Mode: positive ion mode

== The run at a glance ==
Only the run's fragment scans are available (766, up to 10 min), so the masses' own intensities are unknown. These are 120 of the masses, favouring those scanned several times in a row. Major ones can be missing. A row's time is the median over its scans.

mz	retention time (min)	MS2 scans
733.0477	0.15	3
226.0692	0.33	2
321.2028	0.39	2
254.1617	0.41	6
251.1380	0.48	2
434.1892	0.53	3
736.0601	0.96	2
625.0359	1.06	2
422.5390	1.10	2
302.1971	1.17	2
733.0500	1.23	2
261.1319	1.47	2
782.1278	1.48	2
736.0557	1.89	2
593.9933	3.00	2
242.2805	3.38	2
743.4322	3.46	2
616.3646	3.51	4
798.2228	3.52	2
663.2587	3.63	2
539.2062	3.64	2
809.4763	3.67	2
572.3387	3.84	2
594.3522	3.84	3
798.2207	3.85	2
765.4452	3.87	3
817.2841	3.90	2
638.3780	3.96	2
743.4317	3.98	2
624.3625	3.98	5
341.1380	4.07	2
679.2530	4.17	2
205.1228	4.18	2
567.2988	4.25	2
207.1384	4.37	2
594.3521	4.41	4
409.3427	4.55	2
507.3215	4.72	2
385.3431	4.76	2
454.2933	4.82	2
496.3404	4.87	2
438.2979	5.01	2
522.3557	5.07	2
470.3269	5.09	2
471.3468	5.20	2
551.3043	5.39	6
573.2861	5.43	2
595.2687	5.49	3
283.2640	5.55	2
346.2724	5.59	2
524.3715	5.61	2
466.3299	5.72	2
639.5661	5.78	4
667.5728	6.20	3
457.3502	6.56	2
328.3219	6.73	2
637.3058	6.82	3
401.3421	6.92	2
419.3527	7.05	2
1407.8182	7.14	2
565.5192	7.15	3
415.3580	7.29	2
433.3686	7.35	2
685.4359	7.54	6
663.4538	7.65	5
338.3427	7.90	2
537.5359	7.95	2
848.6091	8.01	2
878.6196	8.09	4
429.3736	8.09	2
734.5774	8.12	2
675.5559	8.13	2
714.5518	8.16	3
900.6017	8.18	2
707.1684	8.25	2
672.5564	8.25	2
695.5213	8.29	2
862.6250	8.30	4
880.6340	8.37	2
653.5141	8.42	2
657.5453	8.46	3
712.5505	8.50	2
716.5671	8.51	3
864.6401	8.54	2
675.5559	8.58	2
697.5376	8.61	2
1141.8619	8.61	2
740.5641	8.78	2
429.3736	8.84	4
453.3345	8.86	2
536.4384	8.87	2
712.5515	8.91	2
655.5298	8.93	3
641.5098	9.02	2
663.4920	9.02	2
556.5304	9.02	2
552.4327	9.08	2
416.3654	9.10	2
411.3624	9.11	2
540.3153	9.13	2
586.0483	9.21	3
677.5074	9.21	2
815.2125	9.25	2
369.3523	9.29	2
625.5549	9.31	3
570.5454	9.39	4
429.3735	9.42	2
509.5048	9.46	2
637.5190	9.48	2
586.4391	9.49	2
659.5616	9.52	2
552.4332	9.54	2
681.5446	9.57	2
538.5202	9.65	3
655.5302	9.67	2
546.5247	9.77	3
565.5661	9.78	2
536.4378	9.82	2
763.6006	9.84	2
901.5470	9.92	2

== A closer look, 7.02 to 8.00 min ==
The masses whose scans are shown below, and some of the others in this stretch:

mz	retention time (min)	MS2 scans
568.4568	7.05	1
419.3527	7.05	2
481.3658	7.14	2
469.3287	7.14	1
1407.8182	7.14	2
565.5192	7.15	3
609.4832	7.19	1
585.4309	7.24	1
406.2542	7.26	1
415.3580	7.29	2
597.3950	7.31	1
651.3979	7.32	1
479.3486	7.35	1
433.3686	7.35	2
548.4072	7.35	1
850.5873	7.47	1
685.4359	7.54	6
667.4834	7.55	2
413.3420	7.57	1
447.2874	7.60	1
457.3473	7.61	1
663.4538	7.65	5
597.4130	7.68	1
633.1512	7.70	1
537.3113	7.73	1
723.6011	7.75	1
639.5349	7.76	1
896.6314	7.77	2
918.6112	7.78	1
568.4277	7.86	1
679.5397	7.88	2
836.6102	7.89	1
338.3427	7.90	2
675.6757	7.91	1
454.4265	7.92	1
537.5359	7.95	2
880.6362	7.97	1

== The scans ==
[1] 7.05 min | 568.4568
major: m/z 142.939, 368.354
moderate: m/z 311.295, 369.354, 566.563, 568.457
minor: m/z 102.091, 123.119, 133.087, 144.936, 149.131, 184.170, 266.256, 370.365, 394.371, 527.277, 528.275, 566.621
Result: Tentative composition C33H62NO6+. This scan alone may not settle the call.

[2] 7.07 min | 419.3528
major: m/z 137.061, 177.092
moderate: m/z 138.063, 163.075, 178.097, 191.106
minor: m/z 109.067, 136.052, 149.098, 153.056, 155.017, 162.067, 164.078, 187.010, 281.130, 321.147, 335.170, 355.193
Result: Tentative composition C27H47O3+. Another ion of the same compound would help confirm this. (p = 0.60).
Peak formulas, by exact mass: 137.061 C8H9O2+ | 153.056 C8H9O3+ | 163.075 C10H11O2+ | 177.092 C11H13O2+

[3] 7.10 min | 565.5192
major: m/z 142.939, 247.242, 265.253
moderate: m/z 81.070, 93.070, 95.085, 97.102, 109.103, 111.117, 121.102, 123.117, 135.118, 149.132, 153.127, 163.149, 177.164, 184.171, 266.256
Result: The ion is C36H69O4+. (p = 1.00).
Peak formulas, by exact mass: 81.070 C6H9+ | 93.070 C7H9+ | 95.085 C7H11+ | 97.102 C7H13+ | 111.117 C8H15+ | 121.102 C9H13+ | 123.117 C9H15+ | 135.118 C10H15+ | 163.149 C12H19+ | 177.164 C13H21+ | 247.242 C18H31+ | 265.253 C18H33O+

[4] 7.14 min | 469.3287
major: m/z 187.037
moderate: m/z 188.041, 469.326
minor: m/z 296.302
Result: Tentative composition C28H46NaO4+. (p = 0.78).
Peak formulas, by exact mass: 187.037 C9H8NaO3+ | 469.326 precursor

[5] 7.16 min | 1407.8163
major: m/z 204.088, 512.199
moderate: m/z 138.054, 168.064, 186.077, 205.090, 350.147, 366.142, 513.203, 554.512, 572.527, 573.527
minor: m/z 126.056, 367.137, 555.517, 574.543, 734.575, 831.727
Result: C66H123N2O29+; most likely C66H122N2O29 as [M+H]+. No structure assigned. (p = 0.83). Class: Sphingolipids.
Peak formulas, by exact mass: 126.056 C6H8NO2+ | 186.077 C8H12NO4+ | 204.088 C8H14NO5+ | 350.147 C14H24NO9+ | 366.142 C14H24NO10+ | 367.137 C13H23N2O10+ | 512.199 C20H34NO14+

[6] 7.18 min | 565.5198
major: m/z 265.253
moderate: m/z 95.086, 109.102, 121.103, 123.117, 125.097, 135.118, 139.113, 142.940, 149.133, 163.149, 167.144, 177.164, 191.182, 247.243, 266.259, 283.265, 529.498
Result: The ion is C36H69O4+. (p = 1.00). Class: Fatty Acyls.
Peak formulas, by exact mass: 95.086 C7H11+ | 109.102 C8H13+ | 123.117 C9H15+ | 125.097 C8H13O+ | 135.118 C10H15+ | 139.113 C9H15O+ | 149.133 C11H17+ | 163.149 C12H19+ | 167.144 C11H19O+ | 177.164 C13H21+ | 247.243 C18H31+ | 265.253 C18H33O+ | 283.265 C18H35O2+ | 529.498 C36H65O2+ (2 H2O lost)

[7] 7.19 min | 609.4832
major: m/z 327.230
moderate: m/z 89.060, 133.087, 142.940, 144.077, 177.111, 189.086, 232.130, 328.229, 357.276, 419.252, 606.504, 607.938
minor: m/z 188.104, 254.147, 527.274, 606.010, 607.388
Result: Fragments with one fitting formula: 144.077 C5H10N3O2+, 133.087 C6H13O3+, 89.060 C4H9O2+. No confident formula. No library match.

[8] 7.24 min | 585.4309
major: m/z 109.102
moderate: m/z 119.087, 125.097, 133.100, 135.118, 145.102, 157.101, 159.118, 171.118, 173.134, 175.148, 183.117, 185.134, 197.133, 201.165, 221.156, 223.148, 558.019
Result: C40H57O3+; most likely C40H56O3 as [M+H]+. No structure assigned. (p = 0.79). Class: Prenol lipids.
Chance of each structure for C40H56O3 [M+H]+: Antheraxanthin, CC(C=CC=C(C)C=CC1=C(C)CC(O)CC1(C)C)=CC=CC=C(C)C=CC=C(C)C=CC12OC1(C)CC(O)CC2(C)C (24%) | capsanthin, CC(C=CC=C(C)C=CC(=O)C1(C)CC(O)CC1(C)C)=CC=CC=C(C)C=CC=C(C)C=CC1=C(C)CC(O)CC1(C)C (21%) | CC(=O)CCCC(C)(C)C(=O)C=CC(C)=CC=CC(C)=CC=CC=C(C)C=CC=C(C)C=CC12OC1(C)CCCC2(C)C (4%) | something else (51%)
Peak formulas, by exact mass: 109.102 C8H13+ | 125.097 C8H13O+ | 135.118 C10H15+ | 145.102 C11H13+ | 157.101 C12H13+ | 159.118 C12H15+ | 171.118 C13H15+ | 173.134 C13H17+ | 183.117 C14H15+ | 185.134 C14H17+ | 197.133 C15H17+ | 201.165 C15H21+ | 221.156 C14H21O2+ | 223.148 C17H19+

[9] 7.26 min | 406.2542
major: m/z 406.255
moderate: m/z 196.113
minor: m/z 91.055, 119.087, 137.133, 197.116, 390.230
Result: Likely diAMS, CC(C)(c1ccccc1)c1ccc(Nc2ccc(C(C)(C)c3ccccc3)cc2)cc1 (C30H31N, [M+H]+). (p = 0.84). Class: Benzene and substituted derivatives.
Chance of each structure for C30H31N [M+H]+: diAMS, CC(C)(c1ccccc1)c1ccc(Nc2ccc(C(C)(C)c3ccccc3)cc2)cc1 (84%) | something else (16%)
Peak formulas, by exact mass: 91.055 C7H7+ | 137.133 C10H17+ | 196.113 C14H14N+ | 406.255 precursor

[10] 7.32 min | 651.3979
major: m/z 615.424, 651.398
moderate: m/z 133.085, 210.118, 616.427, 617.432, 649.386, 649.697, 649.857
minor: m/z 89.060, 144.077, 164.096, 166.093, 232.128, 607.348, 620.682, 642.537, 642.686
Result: Precursor loses HCl to 615.424. Fragments with one fitting formula: 144.077 C5H10N3O2+, 89.060 C4H9O2+. No confident formula. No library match.

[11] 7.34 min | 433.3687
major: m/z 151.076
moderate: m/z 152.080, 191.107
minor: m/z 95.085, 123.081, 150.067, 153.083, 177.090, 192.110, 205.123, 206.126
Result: C28H49O3+; most likely C28H48O3 as [M+H]+. No structure assigned. (p = 0.96). Class: Prenol lipids.
Peak formulas, by exact mass: 151.076 C9H11O2+ | 191.107 C12H15O2+ | 205.123 C13H17O2+

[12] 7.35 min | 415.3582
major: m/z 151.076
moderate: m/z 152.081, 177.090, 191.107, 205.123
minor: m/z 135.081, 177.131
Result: Tentative composition C28H47O2+. (p = 0.87). Class: Prenol lipids.
Chance of each structure for C28H46O2 [M+H]+: CC(C)=CCCC(C)CCCC(C)CCCC1(C)CCc2cc(O)c(C)c(C)c2O1 (28%) | CC(C)=CCCC(C)CCCC(C)CCCC1(C)CCc2c(C)c(O)cc(C)c2O1 (13%) | something else (59%)
Peak formulas, by exact mass: 135.081 C9H11O+ | 151.076 C9H11O2+ | 191.107 C12H15O2+ | 205.123 C13H17O2+

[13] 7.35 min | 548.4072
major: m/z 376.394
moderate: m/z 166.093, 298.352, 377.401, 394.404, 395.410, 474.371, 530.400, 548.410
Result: Precursor loses H2O to 530.400. Formula candidates: C29H59NO6P+ 0.77; C31H54N3O5+ 0.20. If right, neutral C29H58NO6P, [M+H]+. If C29H59NO6P+: assigned product ions: 530.400 C29H57NO5P+, 474.371 C26H53NO4P+, 394.404 C26H52NO+, 376.394 C26H50N+. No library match.

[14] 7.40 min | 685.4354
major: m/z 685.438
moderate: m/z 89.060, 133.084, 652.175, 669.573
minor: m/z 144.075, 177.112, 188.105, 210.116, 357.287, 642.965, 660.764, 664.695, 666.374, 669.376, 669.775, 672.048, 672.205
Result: Tentative composition C42H63NaO4P+. Another ion of the same compound would help confirm this.

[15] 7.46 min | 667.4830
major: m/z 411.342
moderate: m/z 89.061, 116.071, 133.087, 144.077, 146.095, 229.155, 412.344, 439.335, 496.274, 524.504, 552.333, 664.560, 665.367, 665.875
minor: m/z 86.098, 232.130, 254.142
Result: Fragments with one fitting formula: 144.077 C5H10N3O2+, 133.087 C6H13O3+, 116.071 C5H10NO2+. No confident formula. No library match.

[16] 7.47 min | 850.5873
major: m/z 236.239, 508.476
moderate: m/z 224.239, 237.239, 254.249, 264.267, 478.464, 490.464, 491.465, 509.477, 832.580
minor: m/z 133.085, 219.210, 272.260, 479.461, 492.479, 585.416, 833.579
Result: A weak lead: Hex2Cer 32:1;O3, C44H83NO14, [M+H]+. (p = 0.84).
Peak formulas, by exact mass: 224.239 C15H30N+ | 236.239 C16H30N+ | 254.249 C16H32NO+ | 272.260 C16H34NO2+ | 478.464 C31H60NO2+ | 490.464 C32H60NO2+ | 492.479 C32H62NO2+ | 508.476 C32H62NO3+ | 832.580 C44H82NO13+ (H2O lost)

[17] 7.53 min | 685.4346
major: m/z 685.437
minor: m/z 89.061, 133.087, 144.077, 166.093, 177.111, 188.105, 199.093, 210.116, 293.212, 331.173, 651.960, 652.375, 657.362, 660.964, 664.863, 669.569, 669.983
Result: The ion is C42H63NaO4P+. Another ion of the same compound would help confirm this.

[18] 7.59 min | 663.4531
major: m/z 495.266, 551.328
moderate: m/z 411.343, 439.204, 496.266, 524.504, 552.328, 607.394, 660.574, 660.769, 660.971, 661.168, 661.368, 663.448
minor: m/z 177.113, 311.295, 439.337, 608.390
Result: [M+H]+ of C42H63O4P; best candidate, uncertain: Tris(2,4-di-tert-butylphenyl)phosphate, CC(C)(C)c1ccc(OP(=O)(Oc2ccc(C(C)(C)C)cc2C(C)(C)C)Oc2ccc(C(C)(C)C)cc2C(C)(C)C)c(C(C)(C)C)c1.

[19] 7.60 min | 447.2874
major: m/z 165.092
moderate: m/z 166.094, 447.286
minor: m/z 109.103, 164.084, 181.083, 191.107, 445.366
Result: Tentative composition C28H40NaO3+. (p = 0.71).
Peak formulas, by exact mass: 165.092 C10H13O2+ | 191.107 C12H15O2+ | 447.286 precursor

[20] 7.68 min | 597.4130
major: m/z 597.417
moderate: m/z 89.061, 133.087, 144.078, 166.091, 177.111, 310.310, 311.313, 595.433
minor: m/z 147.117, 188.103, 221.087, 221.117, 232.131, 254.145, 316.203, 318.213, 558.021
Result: Fragments with one fitting formula: 133.087 C6H13O3+, 89.061 C4H9O2+. No confident formula. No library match.

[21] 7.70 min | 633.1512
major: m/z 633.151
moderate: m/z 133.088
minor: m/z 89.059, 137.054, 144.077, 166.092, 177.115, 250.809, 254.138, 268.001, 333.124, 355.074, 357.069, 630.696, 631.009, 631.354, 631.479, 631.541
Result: Reads as siloxane background ion. This scan alone may not settle the call. (p = 0.93)

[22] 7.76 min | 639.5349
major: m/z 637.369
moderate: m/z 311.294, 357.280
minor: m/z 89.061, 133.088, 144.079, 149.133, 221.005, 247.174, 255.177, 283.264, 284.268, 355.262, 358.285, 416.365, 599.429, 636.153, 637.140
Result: Tentative composition C42H71O4+. Much of the strong signal is not assigned to this ion.

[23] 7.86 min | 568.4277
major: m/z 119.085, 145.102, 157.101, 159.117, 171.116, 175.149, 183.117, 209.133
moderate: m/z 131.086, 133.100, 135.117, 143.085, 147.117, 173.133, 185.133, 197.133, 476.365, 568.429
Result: Fragments with one fitting formula: 173.133 C13H17+, 159.117 C12H15+, 157.101 C12H13+, 147.117 C11H15+, 145.102 C11H13+, 135.117 C10H15+, 131.086 C10H11+, 119.085 C9H11+. No confident formula. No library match.

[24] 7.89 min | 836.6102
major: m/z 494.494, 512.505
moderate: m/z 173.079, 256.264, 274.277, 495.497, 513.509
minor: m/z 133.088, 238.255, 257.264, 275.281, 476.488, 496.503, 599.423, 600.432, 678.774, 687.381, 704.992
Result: Probably Hex2Cer 32:0;O2, C44H85NO13, as [M+H]+. (p = 0.72).
Peak formulas, by exact mass: 238.255 C16H32N+ | 256.264 C16H34NO+ | 274.277 C16H36NO2+ | 494.494 C32H64NO2+ | 512.505 C32H66NO3+ | 600.432 C29H62NO11+

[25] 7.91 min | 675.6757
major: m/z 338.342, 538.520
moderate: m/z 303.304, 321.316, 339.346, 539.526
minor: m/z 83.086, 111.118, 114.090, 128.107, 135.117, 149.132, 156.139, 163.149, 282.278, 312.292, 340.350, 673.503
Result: Tentative composition C44H87N2O2+. (p = 0.52).
Peak formulas, by exact mass: 83.086 C6H11+ | 111.118 C8H15+ | 128.107 C7H14NO+ | 135.117 C10H15+ | 156.139 C9H18NO+ | 163.149 C12H19+ | 312.292 C19H38NO2+ | 321.316 C22H41O+ | 338.342 C22H44NO+

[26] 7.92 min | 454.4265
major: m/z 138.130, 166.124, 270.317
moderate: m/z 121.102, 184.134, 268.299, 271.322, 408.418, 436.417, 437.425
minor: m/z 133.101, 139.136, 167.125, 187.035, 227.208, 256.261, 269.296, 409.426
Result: [M+H]+ of C28H55NO3; a weak lead is 10-(octadecylamino)-10-oxodecanoic acid, CCCCCCCCCCCCCCCCCCNC(=O)CCCCCCCCC(=O)O or something close to it. (p = 0.68). Class: Fatty Acyls.
Peak formulas, by exact mass: 121.102 C9H13+ | 133.101 C10H13+ | 166.124 C10H16NO+ | 184.134 C10H18NO2+ | 270.317 C18H40N+ (C10H16O3 lost) | 436.417 C28H54NO2+ (H2O lost)

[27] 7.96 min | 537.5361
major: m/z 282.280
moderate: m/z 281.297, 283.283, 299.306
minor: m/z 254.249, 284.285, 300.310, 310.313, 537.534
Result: [M+H]+ of C34H68N2O2; a weak lead is N-[2-(hexadecanoylamino)ethyl]hexadecanamide, CCCCCCCCCCCCCCCC(=O)NCCNC(=O)CCCCCCCCCCCCCCC or something close to it. (p = 0.68).
Peak formulas, by exact mass: 281.297 C18H37N2+ | 282.280 C18H36NO+ | 299.306 C18H39N2O+ | 537.534 precursor

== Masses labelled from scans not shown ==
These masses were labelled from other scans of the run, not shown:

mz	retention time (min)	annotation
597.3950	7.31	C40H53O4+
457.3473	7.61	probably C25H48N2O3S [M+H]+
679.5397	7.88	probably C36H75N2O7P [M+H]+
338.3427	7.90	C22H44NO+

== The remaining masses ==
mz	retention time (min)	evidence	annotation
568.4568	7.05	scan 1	tentatively C33H62NO6+
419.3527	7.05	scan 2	tentatively C27H47O3+
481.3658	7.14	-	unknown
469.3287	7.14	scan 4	tentatively C28H46NaO4+
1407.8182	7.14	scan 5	probably C66H122N2O29 [M+H]+
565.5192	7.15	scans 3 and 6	C36H69O4+
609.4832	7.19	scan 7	unknown
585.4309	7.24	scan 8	probably C40H56O3 [M+H]+
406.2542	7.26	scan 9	likely diAMS, C30H31N [M+H]+, usually a lab contaminant
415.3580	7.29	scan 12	tentatively C28H47O2+
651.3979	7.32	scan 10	unknown
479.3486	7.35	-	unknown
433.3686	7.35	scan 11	probably C28H48O3 [M+H]+
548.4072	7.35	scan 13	unknown
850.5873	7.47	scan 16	tentatively Hex2Cer 32:1;O3, C44H83NO14 [M+H]+
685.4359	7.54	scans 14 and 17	tentatively C42H63NaO4P+
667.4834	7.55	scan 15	unknown
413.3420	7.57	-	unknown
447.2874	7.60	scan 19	tentatively C28H40NaO3+
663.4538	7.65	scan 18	tentatively Tris(2,4-di-tert-butylphenyl)phosphate, C42H63O4P [M+H]+, usually a lab contaminant
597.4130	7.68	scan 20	unknown
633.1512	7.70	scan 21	probably a siloxane background ion
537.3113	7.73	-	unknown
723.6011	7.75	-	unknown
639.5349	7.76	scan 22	tentatively C42H71O4+ (the spectrum may be mixed)
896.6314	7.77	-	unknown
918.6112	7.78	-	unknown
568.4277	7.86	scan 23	unknown
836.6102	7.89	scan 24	likely Hex2Cer 32:0;O2, C44H85NO13 [M+H]+
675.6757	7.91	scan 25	tentatively C44H87N2O2+
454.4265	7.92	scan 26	tentatively 10-(octadecylamino)-10-oxodecanoic acid or an isomer, C28H55NO3 [M+H]+, usually a lab contaminant
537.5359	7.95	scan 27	tentatively N-[2-(hexadecanoylamino)ethyl]hexadecanamide or an isomer, C34H68N2O2 [M+H]+, usually a lab contaminant
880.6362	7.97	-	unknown